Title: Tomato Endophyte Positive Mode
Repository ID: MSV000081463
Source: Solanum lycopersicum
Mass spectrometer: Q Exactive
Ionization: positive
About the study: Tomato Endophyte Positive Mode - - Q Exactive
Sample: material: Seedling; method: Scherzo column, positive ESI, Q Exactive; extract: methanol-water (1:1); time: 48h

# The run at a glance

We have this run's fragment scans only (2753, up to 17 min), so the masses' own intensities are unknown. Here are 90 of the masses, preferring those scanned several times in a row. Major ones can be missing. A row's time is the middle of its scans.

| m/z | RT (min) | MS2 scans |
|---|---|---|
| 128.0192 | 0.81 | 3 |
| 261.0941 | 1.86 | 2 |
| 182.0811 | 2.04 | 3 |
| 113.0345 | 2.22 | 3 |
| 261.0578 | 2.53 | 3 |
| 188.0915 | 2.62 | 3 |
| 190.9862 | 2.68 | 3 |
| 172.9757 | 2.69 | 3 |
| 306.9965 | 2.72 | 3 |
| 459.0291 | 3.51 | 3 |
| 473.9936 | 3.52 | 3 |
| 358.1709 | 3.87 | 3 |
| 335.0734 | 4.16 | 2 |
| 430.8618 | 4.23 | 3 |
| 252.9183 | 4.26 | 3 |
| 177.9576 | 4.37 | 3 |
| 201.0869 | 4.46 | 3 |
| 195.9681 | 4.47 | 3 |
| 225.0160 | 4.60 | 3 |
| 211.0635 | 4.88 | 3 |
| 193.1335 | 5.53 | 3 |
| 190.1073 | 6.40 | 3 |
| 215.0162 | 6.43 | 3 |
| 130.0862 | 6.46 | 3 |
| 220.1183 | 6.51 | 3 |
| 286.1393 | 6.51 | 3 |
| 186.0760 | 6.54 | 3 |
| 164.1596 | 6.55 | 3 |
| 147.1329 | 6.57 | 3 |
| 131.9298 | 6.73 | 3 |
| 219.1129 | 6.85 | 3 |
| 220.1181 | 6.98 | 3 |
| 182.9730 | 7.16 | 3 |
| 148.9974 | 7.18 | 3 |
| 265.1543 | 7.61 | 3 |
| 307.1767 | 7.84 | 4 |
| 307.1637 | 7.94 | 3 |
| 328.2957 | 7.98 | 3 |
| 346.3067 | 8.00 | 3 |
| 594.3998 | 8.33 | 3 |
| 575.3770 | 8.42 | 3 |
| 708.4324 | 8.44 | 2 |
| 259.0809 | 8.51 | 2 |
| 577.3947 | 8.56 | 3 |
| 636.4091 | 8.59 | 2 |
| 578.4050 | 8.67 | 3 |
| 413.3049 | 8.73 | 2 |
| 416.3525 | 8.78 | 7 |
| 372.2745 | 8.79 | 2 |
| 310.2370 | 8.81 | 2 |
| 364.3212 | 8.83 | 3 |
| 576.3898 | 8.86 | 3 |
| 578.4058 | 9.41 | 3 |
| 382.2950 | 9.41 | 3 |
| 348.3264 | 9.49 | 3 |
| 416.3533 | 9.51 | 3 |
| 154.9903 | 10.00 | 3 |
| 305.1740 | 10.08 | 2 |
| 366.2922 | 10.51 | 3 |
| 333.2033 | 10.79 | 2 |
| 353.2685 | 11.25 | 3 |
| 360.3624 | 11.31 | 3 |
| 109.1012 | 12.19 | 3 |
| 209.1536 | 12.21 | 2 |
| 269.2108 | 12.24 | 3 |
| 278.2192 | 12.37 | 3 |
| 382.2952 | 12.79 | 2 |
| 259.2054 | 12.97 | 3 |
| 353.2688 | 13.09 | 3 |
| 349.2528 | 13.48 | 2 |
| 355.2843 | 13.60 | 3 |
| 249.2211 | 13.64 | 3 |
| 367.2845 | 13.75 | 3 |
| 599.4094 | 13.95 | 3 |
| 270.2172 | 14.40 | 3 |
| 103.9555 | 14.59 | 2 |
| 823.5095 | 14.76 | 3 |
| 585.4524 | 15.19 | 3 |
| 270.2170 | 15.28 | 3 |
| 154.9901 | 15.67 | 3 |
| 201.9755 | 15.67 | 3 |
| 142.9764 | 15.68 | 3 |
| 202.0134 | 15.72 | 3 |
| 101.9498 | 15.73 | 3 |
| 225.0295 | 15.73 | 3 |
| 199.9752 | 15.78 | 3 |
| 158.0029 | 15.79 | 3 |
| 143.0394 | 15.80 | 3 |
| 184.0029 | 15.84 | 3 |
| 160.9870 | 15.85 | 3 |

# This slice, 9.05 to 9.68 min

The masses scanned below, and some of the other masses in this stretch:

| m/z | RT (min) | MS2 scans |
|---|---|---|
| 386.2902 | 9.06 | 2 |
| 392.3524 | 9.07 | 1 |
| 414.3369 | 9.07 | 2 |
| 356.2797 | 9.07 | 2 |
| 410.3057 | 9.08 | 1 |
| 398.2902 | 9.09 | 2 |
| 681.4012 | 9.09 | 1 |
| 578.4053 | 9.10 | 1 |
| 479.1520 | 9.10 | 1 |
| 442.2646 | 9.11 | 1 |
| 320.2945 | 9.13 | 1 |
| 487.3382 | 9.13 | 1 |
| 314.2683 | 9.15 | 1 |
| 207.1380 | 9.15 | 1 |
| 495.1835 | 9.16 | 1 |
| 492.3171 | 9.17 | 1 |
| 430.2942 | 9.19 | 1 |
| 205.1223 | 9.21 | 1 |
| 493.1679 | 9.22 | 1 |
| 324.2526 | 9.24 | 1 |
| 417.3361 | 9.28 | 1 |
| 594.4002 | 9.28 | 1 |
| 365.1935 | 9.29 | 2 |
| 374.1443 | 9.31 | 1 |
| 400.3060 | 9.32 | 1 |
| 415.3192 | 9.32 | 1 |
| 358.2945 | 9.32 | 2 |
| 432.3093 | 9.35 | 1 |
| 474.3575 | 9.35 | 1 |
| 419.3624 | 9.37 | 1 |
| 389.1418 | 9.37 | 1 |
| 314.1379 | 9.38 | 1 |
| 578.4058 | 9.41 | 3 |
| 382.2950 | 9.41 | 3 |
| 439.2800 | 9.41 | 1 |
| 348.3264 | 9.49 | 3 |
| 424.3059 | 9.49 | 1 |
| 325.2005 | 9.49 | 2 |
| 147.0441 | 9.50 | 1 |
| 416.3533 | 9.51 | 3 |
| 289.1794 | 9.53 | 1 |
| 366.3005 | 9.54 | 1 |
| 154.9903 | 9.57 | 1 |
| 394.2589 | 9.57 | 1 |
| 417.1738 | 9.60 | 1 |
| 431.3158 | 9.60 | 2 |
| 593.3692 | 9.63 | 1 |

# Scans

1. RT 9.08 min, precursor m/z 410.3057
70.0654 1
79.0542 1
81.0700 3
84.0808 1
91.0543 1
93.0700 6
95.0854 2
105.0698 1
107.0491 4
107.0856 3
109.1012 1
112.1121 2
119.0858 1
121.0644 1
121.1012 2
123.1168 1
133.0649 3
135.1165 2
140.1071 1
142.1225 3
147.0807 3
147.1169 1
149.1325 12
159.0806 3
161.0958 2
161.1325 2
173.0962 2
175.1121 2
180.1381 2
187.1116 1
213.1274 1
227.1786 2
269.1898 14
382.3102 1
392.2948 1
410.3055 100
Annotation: Tentative composition C27H40NO2+. Another ion of the same compound would help confirm this.
Peak assignments: 410.3055 precursor; 392.2948 C27H38NO+ loss of H2O; 382.3102 C26H40NO+ loss of CO; 269.1898 C19H25O+; 227.1786 C17H23+; 213.1274 C15H17O+; 187.1116 C13H15O+; 180.1381 C11H18NO+; 175.1121 C12H15O+; 173.0962 C12H13O+; 161.1325 C12H17+; 161.0958 C11H13O+; 159.0806 C11H11O+; 149.1325 C11H17+; 147.1169 C11H15+; 147.0807 C10H11O+; 142.1225 C8H16NO+; 140.1071 C8H14NO+; 135.1165 C10H15+; 133.0649 C9H9O+; 123.1168 C9H15+; 121.1012 C9H13+; 121.0644 C8H9O+; 119.0858 C9H11+; 112.1121 C7H14N+; 109.1012 C8H13+; 107.0856 C8H11+; 107.0491 C7H7O+; 105.0698 C8H9+; 95.0854 C7H11+; 93.0700 C7H9+; 91.0543 C7H7+; 84.0808 C5H10N+; 81.0700 C6H9+; 79.0542 C6H7+; 70.0654 C4H8N+

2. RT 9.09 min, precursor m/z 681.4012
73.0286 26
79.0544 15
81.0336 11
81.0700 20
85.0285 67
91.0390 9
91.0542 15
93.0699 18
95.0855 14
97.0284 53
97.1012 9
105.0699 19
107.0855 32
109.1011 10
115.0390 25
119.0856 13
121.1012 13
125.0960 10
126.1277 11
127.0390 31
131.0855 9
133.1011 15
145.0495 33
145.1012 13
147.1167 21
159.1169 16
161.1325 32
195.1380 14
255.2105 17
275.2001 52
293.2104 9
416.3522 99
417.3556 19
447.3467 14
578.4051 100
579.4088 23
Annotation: By mass alone: 161.1325 C12H17+, 159.1169 C12H15+, 147.1167 C11H15+, 145.1012 C11H13+, 133.1011 C10H13+, 131.0855 C10H11+, 127.0390 C6H7O3+, 126.1277 C8H16N+, 125.0960 C8H13O+, 121.1012 C9H13+, 119.0856 C9H11+, 115.0390 C5H7O3+, 109.1011 C8H13+, 107.0855 C8H11+, 105.0699 C8H9+, 97.1012 C7H13+, 97.0284 C5H5O2+, 95.0855 C7H11+, 93.0699 C7H9+, 91.0542 C7H7+, 91.0390 C3H7O3+, 85.0285 C4H5O2+, 81.0700 C6H9+, 81.0336 C5H5O+, 79.0544 C6H7+, 73.0286 C3H5O2+. Commonly read as 91.0542 (benzyl or tropylium), though other structures fit. Formula: undetermined. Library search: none.

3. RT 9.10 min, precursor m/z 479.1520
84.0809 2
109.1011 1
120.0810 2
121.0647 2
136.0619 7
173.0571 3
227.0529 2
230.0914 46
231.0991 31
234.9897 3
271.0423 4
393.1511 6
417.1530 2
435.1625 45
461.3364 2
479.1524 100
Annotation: Likely formula C21H28O11 ([M+Na]+, ion C21H28NaO11+).
Peak assignments: 479.1524 precursor; 435.1625 C20H28NaO9+ loss of CO2; 393.1511 C18H26NaO8+ loss of C3H2O3; 271.0423 C9H12NaO8+; 231.0991 C12H16NaO3+; 230.0914 C12H15NaO3+•; 173.0571 C9H10NaO2+

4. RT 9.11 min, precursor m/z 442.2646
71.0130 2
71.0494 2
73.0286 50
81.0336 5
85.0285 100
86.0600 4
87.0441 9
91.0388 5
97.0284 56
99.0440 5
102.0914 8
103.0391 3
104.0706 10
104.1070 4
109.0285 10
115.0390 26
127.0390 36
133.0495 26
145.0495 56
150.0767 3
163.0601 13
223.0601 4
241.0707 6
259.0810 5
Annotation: Ion formula C19H40NO10+; adduct and structure open. Likely class: Fatty Acyls.
Peak assignments: 241.0707 C11H13O6+; 223.0601 C11H11O5+; 163.0601 C6H11O5+; 145.0495 C6H9O4+; 133.0495 C5H9O4+; 127.0390 C6H7O3+; 115.0390 C5H7O3+; 109.0285 C6H5O2+; 99.0440 C5H7O2+; 97.0284 C5H5O2+; 91.0388 C3H7O3+; 87.0441 C4H7O2+; 85.0285 C4H5O2+; 81.0336 C5H5O+; 73.0286 C3H5O2+

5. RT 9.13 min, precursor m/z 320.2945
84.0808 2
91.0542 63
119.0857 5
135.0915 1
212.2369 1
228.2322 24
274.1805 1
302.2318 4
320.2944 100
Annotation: Likely formula C21H38NO ([M]+, ion C21H38NO+). Likely class: Benzene and substituted derivatives.
Ranked candidates for C21H38NO [M]+: benzyl-(12-hydroxydodecyl)-dimethylazanium, C[N+](C)(CCCCCCCCCCCCO)Cc1ccccc1: 48%; benzyl-(2-hydroxydodecyl)-dimethylazanium, CCCCCCCCCCC(O)C[N+](C)(C)Cc1ccccc1: 12%; benzyl-(11-hydroxydodecyl)-dimethylazanium, CC(O)CCCCCCCCCC[N+](C)(C)Cc1ccccc1: 10%; other: 30%
Peak assignments: 320.2944 precursor; 228.2322 C14H30NO+ loss of C7H8; 119.0857 C9H11+; 91.0542 C7H7+

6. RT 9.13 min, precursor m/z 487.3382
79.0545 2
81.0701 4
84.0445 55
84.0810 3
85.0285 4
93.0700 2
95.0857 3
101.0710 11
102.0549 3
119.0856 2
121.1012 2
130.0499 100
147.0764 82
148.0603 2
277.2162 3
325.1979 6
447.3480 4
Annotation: Likely formula C25H46N2O7 ([M+H]+, ion C25H47N2O7+). Likely class: Carboxylic acids and derivatives.
Peak assignments: 325.1979 C13H29N2O7+; 147.0764 C5H11N2O3+; 130.0499 C5H8NO3+; 101.0710 C4H9N2O+; 85.0285 C4H5O2+; 84.0445 C4H6NO+

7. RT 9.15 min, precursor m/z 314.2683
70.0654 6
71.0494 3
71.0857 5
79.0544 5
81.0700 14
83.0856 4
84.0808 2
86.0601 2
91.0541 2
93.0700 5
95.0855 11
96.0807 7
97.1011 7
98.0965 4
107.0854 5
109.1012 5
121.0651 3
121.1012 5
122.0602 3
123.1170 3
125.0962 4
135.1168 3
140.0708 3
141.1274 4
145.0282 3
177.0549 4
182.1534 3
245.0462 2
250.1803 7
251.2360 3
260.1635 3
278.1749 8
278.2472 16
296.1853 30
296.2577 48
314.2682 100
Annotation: Ion formula C18H36NO3+; adduct and structure open.
Peak assignments: 314.2682 precursor; 296.2577 C18H34NO2+ loss of H2O; 278.2472 C18H32NO+ loss of 2 H2O; 251.2360 C17H31O+ loss of CH5NO2; 182.1534 C11H20NO+; 141.1274 C9H17O+; 140.0708 C7H10NO2+; 135.1168 C10H15+; 125.0962 C8H13O+; 123.1170 C9H15+; 122.0602 C7H8NO+; 121.1012 C9H13+; 121.0651 C8H9O+; 109.1012 C8H13+; 107.0854 C8H11+; 98.0965 C6H12N+; 97.1011 C7H13+; 96.0807 C6H10N+; 95.0855 C7H11+; 93.0700 C7H9+; 91.0541 C7H7+; 86.0601 C4H8NO+; 84.0808 C5H10N+; 83.0856 C6H11+; 81.0700 C6H9+; 79.0544 C6H7+; 71.0857 C5H11+; 71.0494 C4H7O+; 70.0654 C4H8N+

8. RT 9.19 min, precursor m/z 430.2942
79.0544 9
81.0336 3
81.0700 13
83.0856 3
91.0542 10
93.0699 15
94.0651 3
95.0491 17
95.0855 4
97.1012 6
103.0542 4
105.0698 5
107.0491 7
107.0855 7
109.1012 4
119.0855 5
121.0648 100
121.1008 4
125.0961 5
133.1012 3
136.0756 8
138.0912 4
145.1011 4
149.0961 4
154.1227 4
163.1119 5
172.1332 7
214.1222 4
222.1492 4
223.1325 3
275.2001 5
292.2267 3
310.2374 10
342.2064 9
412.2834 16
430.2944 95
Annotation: Ion formula C26H40NO4+; adduct and structure open.
Peak assignments: 430.2944 precursor; 412.2834 C26H38NO3+ loss of H2O; 342.2064 C21H28NO3+ loss of C5H12O; 310.2374 C18H32NO3+; 275.2001 C18H27O2+; 222.1492 C13H20NO2+; 172.1332 C9H18NO2+; 163.1119 C11H15O+; 149.0961 C10H13O+; 138.0912 C8H12NO+; 136.0756 C8H10NO+; 125.0961 C8H13O+; 121.0648 C8H9O+; 119.0855 C9H11+; 109.1012 C8H13+; 107.0855 C8H11+; 107.0491 C7H7O+; 105.0698 C8H9+; 97.1012 C7H13+; 95.0855 C7H11+; 95.0491 C6H7O+; 93.0699 C7H9+; 91.0542 C7H7+; 81.0700 C6H9+; 79.0544 C6H7+

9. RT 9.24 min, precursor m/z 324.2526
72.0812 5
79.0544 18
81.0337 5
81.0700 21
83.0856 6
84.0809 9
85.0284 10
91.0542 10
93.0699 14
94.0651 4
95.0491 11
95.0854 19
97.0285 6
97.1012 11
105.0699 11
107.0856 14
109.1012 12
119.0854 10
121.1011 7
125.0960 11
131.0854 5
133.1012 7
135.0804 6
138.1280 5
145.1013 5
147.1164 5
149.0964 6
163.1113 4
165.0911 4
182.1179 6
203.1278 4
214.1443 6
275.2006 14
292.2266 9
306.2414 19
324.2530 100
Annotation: Ion formula C19H34NO3+; adduct and structure open.
Peak assignments: 324.2530 precursor; 292.2266 C18H30NO2+ loss of CH4O; 275.2006 C18H27O2+; 214.1443 C11H20NO3+; 182.1179 C10H16NO2+; 165.0911 C10H13O2+; 163.1113 C11H15O+; 149.0964 C10H13O+; 147.1164 C11H15+; 145.1013 C11H13+; 138.1280 C9H16N+; 135.0804 C9H11O+; 133.1012 C10H13+; 131.0854 C10H11+; 125.0960 C8H13O+; 121.1011 C9H13+; 119.0854 C9H11+; 109.1012 C8H13+; 107.0856 C8H11+; 105.0699 C8H9+; 97.1012 C7H13+; 97.0285 C5H5O2+; 95.0854 C7H11+; 95.0491 C6H7O+; 94.0651 C6H8N+; 93.0699 C7H9+; 91.0542 C7H7+; 85.0284 C4H5O2+; 84.0809 C5H10N+; 83.0856 C6H11+; 81.0700 C6H9+; 81.0337 C5H5O+; 79.0544 C6H7+; 72.0812 C4H10N+

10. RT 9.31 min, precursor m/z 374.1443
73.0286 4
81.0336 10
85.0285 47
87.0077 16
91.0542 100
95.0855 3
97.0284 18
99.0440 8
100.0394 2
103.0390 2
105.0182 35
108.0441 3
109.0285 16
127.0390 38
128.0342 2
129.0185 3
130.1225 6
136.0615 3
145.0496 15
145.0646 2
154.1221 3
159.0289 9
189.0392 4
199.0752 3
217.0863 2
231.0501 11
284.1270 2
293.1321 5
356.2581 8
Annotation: Ion formula C16H24NO9+; adduct and structure open. Likely class: Organooxygen compounds.
Peak assignments: 231.0501 C9H11O7+; 159.0289 C6H7O5+; 145.0496 C6H9O4+; 127.0390 C6H7O3+; 109.0285 C6H5O2+; 105.0182 C3H5O4+; 99.0440 C5H7O2+; 97.0284 C5H5O2+; 91.0542 C7H7+; 87.0077 C3H3O3+; 85.0285 C4H5O2+; 81.0336 C5H5O+; 73.0286 C3H5O2+

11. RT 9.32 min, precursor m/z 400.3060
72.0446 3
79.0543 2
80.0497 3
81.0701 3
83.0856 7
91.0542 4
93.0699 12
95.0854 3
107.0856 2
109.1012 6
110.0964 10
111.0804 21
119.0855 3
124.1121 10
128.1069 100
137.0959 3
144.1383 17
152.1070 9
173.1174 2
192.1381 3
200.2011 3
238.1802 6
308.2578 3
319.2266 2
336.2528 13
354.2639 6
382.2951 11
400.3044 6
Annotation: Tentative composition C22H42NO5+.
Peak assignments: 400.3044 precursor; 382.2951 C22H40NO4+ loss of H2O; 354.2639 C20H36NO4+ loss of C2H6O; 336.2528 C20H34NO3+; 238.1802 C14H24NO2+; 152.1070 C9H14NO+; 144.1383 C8H18NO+; 128.1069 C7H14NO+; 124.1121 C8H14N+; 111.0804 C7H11O+; 110.0964 C7H12N+; 109.1012 C8H13+; 93.0699 C7H9+; 83.0856 C6H11+

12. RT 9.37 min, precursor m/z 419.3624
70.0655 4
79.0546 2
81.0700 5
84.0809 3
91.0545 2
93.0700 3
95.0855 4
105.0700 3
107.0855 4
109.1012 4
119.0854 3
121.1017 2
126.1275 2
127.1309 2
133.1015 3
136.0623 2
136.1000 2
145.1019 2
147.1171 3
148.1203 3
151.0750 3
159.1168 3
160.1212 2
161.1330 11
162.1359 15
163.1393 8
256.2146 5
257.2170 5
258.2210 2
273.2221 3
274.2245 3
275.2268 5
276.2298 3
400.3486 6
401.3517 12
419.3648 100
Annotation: Formula C26H46N2O2 ([M+H]+), rings plus double bonds: 5. No structure assigned.
Peak assignments: 419.3648 precursor; 401.3517 C26H45N2O+ loss of H2O; 273.2221 C19H29O+; 161.1330 C12H17+; 159.1168 C12H15+; 151.0750 C9H11O2+; 147.1171 C11H15+; 145.1019 C11H13+; 136.1000 C8H12N2+•; 136.0623 C7H8N2O+•; 133.1015 C10H13+; 126.1275 C8H16N+; 121.1017 C9H13+; 119.0854 C9H11+; 109.1012 C8H13+; 107.0855 C8H11+; 105.0700 C8H9+; 95.0855 C7H11+; 93.0700 C7H9+; 91.0545 C7H7+; 84.0809 C5H10N+; 81.0700 C6H9+; 79.0546 C6H7+; 70.0655 C4H8N+

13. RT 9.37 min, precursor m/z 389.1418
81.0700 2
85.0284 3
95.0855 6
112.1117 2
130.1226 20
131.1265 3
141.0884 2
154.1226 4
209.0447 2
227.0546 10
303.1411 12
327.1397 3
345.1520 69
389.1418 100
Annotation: Likely formula C15H26O10 ([M+Na]+, ion C15H26NaO10+). Likely class: Fatty Acyls.
Peak assignments: 389.1418 precursor; 345.1520 C14H26NaO8+ loss of CO2; 303.1411 C12H24NaO7+ loss of C3H2O3; 95.0855 C7H11+

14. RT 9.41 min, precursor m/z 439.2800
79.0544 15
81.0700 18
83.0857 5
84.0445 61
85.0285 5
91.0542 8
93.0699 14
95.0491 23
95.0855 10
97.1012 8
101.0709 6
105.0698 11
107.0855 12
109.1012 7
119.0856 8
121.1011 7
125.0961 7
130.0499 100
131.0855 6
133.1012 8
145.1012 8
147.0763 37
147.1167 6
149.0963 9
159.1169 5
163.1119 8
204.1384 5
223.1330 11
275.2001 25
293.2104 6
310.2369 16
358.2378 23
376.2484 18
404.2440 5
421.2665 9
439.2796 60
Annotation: Likely formula C23H38N2O6 ([M+H]+, ion C23H39N2O6+). Likely class: Carboxylic acids and derivatives.
Peak assignments: 439.2796 precursor; 404.2440 C23H34NO5+ loss of H2O + NH3; 376.2484 C22H34NO4+ loss of CH5NO2; 358.2378 C22H32NO3+; 310.2369 C18H32NO3+; 293.2104 C18H29O3+; 275.2001 C18H27O2+; 223.1330 C13H19O3+; 204.1384 C13H18NO+; 163.1119 C11H15O+; 159.1169 C12H15+; 149.0963 C10H13O+; 147.1167 C11H15+; 147.0763 C5H11N2O3+; 145.1012 C11H13+; 133.1012 C10H13+; 131.0855 C10H11+; 130.0499 C5H8NO3+; 125.0961 C8H13O+; 121.1011 C9H13+; 119.0856 C9H11+; 109.1012 C8H13+; 107.0855 C8H11+; 105.0698 C8H9+; 101.0709 C4H9N2O+; 97.1012 C7H13+; 95.0855 C7H11+; 95.0491 C6H7O+; 93.0699 C7H9+; 91.0542 C7H7+; 85.0285 C4H5O2+; 84.0445 C4H6NO+; 83.0857 C6H11+; 81.0700 C6H9+; 79.0544 C6H7+

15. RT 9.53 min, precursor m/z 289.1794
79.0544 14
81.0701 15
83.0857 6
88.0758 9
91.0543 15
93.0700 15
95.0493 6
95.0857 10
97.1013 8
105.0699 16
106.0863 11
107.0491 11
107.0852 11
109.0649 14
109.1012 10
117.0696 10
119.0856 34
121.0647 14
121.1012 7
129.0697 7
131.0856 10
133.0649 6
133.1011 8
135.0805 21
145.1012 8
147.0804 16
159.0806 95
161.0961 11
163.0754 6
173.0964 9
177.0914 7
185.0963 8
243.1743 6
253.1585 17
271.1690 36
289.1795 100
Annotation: Ion formula C18H25O3+; adduct and structure open.
Peak assignments: 289.1795 precursor; 271.1690 C18H23O2+ loss of H2O; 253.1585 C18H21O+ loss of 2 H2O; 243.1743 C17H23O+ loss of CH2O2; 185.0963 C13H13O+; 177.0914 C11H13O2+; 173.0964 C12H13O+; 163.0754 C10H11O2+; 161.0961 C11H13O+; 159.0806 C11H11O+; 147.0804 C10H11O+; 145.1012 C11H13+; 135.0805 C9H11O+; 133.1011 C10H13+; 133.0649 C9H9O+; 131.0856 C10H11+; 129.0697 C10H9+; 121.1012 C9H13+; 121.0647 C8H9O+; 119.0856 C9H11+; 117.0696 C9H9+; 109.1012 C8H13+; 109.0649 C7H9O+; 107.0852 C8H11+; 107.0491 C7H7O+; 105.0699 C8H9+; 97.1013 C7H13+; 95.0857 C7H11+; 95.0493 C6H7O+; 93.0700 C7H9+; 91.0543 C7H7+; 83.0857 C6H11+; 81.0701 C6H9+; 79.0544 C6H7+

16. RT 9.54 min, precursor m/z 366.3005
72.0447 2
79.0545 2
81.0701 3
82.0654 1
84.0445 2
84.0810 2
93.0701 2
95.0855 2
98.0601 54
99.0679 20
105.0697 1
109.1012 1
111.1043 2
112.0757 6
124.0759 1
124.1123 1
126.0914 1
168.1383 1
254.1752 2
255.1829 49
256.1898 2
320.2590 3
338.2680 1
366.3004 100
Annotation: Tentative composition C22H40NO3+.
Peak assignments: 366.3004 precursor; 320.2590 C20H34NO2+ loss of C2H6O; 112.0757 C6H10NO+; 98.0601 C5H8NO+; 81.0701 C6H9+

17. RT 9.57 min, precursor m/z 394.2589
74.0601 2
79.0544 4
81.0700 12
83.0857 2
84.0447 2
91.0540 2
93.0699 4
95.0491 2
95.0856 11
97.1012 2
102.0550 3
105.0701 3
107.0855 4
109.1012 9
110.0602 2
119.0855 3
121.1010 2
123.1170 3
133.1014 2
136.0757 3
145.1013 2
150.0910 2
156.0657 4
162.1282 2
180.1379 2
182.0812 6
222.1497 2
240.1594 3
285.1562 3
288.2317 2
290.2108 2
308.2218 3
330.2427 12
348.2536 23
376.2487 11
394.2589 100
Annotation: Ion formula C22H36NO5+; adduct and structure open.
Peak assignments: 394.2589 precursor; 376.2487 C22H34NO4+ loss of H2O; 348.2536 C21H34NO3+ loss of CH2O2; 330.2427 C21H32NO2+ loss of CH2O2 + H2O; 308.2218 C18H30NO3+ loss of C4H6O2; 290.2108 C18H28NO2+; 288.2317 C19H30NO+; 285.1562 C14H23NO5+•; 240.1594 C13H22NO3+; 222.1497 C13H20NO2+; 182.0812 C9H12NO3+; 180.1379 C11H18NO+; 162.1282 C11H16N+; 156.0657 C7H10NO3+; 150.0910 C9H12NO+; 145.1013 C11H13+; 136.0757 C8H10NO+; 133.1014 C10H13+; 123.1170 C9H15+; 121.1010 C9H13+; 119.0855 C9H11+; 110.0602 C6H8NO+; 109.1012 C8H13+; 107.0855 C8H11+; 105.0701 C8H9+; 102.0550 C4H8NO2+; 97.1012 C7H13+; 95.0856 C7H11+; 95.0491 C6H7O+; 93.0699 C7H9+; 91.0540 C7H7+; 84.0447 C4H6NO+; 83.0857 C6H11+; 81.0700 C6H9+; 79.0544 C6H7+; 74.0601 C3H8NO+

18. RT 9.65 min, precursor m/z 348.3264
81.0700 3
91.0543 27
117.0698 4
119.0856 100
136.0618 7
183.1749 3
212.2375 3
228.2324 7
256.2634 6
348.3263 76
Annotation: Ion formula C23H42NO+; adduct and structure open. Likely class: Benzene and substituted derivatives.
Peak assignments: 348.3263 precursor; 256.2634 C16H34NO+ loss of C7H8; 228.2324 C14H30NO+; 119.0856 C9H11+; 91.0543 C7H7+

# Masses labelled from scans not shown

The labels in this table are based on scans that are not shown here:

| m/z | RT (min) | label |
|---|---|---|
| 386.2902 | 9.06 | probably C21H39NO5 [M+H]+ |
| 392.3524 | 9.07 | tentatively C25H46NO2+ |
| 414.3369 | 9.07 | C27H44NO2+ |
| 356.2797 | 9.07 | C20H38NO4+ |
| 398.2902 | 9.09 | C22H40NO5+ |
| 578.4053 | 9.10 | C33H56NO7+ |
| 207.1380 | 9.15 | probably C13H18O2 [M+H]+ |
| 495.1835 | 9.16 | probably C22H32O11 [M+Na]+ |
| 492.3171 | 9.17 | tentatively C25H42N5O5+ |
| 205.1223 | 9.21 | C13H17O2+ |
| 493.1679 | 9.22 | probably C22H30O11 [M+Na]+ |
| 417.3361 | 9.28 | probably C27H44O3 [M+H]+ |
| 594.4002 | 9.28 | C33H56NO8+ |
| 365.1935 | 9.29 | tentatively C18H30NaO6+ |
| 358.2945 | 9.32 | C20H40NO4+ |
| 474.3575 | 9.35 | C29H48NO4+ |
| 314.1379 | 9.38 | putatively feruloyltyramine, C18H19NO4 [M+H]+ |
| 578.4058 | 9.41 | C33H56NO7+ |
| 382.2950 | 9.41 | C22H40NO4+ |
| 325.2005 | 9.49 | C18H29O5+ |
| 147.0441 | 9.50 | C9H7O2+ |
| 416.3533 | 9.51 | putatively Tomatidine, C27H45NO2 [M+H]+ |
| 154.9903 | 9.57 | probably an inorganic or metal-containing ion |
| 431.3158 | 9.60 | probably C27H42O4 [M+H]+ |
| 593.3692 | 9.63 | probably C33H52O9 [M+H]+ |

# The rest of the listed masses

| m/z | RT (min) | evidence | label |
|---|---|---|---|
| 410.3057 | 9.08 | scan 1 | tentatively C27H40NO2+ |
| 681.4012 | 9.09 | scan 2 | unlabelled |
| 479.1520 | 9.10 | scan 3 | probably C21H28O11 [M+Na]+ |
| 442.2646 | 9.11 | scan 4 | C19H40NO10+ |
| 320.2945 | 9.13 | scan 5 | probably C21H38NO [M]+ |
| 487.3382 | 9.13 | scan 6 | probably C25H46N2O7 [M+H]+ |
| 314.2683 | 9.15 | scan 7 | C18H36NO3+ |
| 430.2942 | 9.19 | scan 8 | C26H40NO4+ |
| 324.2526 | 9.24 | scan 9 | C19H34NO3+ |
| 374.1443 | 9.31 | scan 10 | C16H24NO9+ |
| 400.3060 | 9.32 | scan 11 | tentatively C22H42NO5+ |
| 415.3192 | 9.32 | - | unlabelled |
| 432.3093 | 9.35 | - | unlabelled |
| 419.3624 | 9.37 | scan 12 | probably C26H46N2O2 [M+H]+ |
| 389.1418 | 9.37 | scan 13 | probably C15H26O10 [M+Na]+ |
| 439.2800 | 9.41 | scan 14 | probably C23H38N2O6 [M+H]+ |
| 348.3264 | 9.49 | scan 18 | C23H42NO+ |
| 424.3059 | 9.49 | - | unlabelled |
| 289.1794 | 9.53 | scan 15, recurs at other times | C18H25O3+ (perhaps background, or a peak's tail) |
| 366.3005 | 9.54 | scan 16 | tentatively C22H40NO3+ |
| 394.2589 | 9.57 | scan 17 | C22H36NO5+ |
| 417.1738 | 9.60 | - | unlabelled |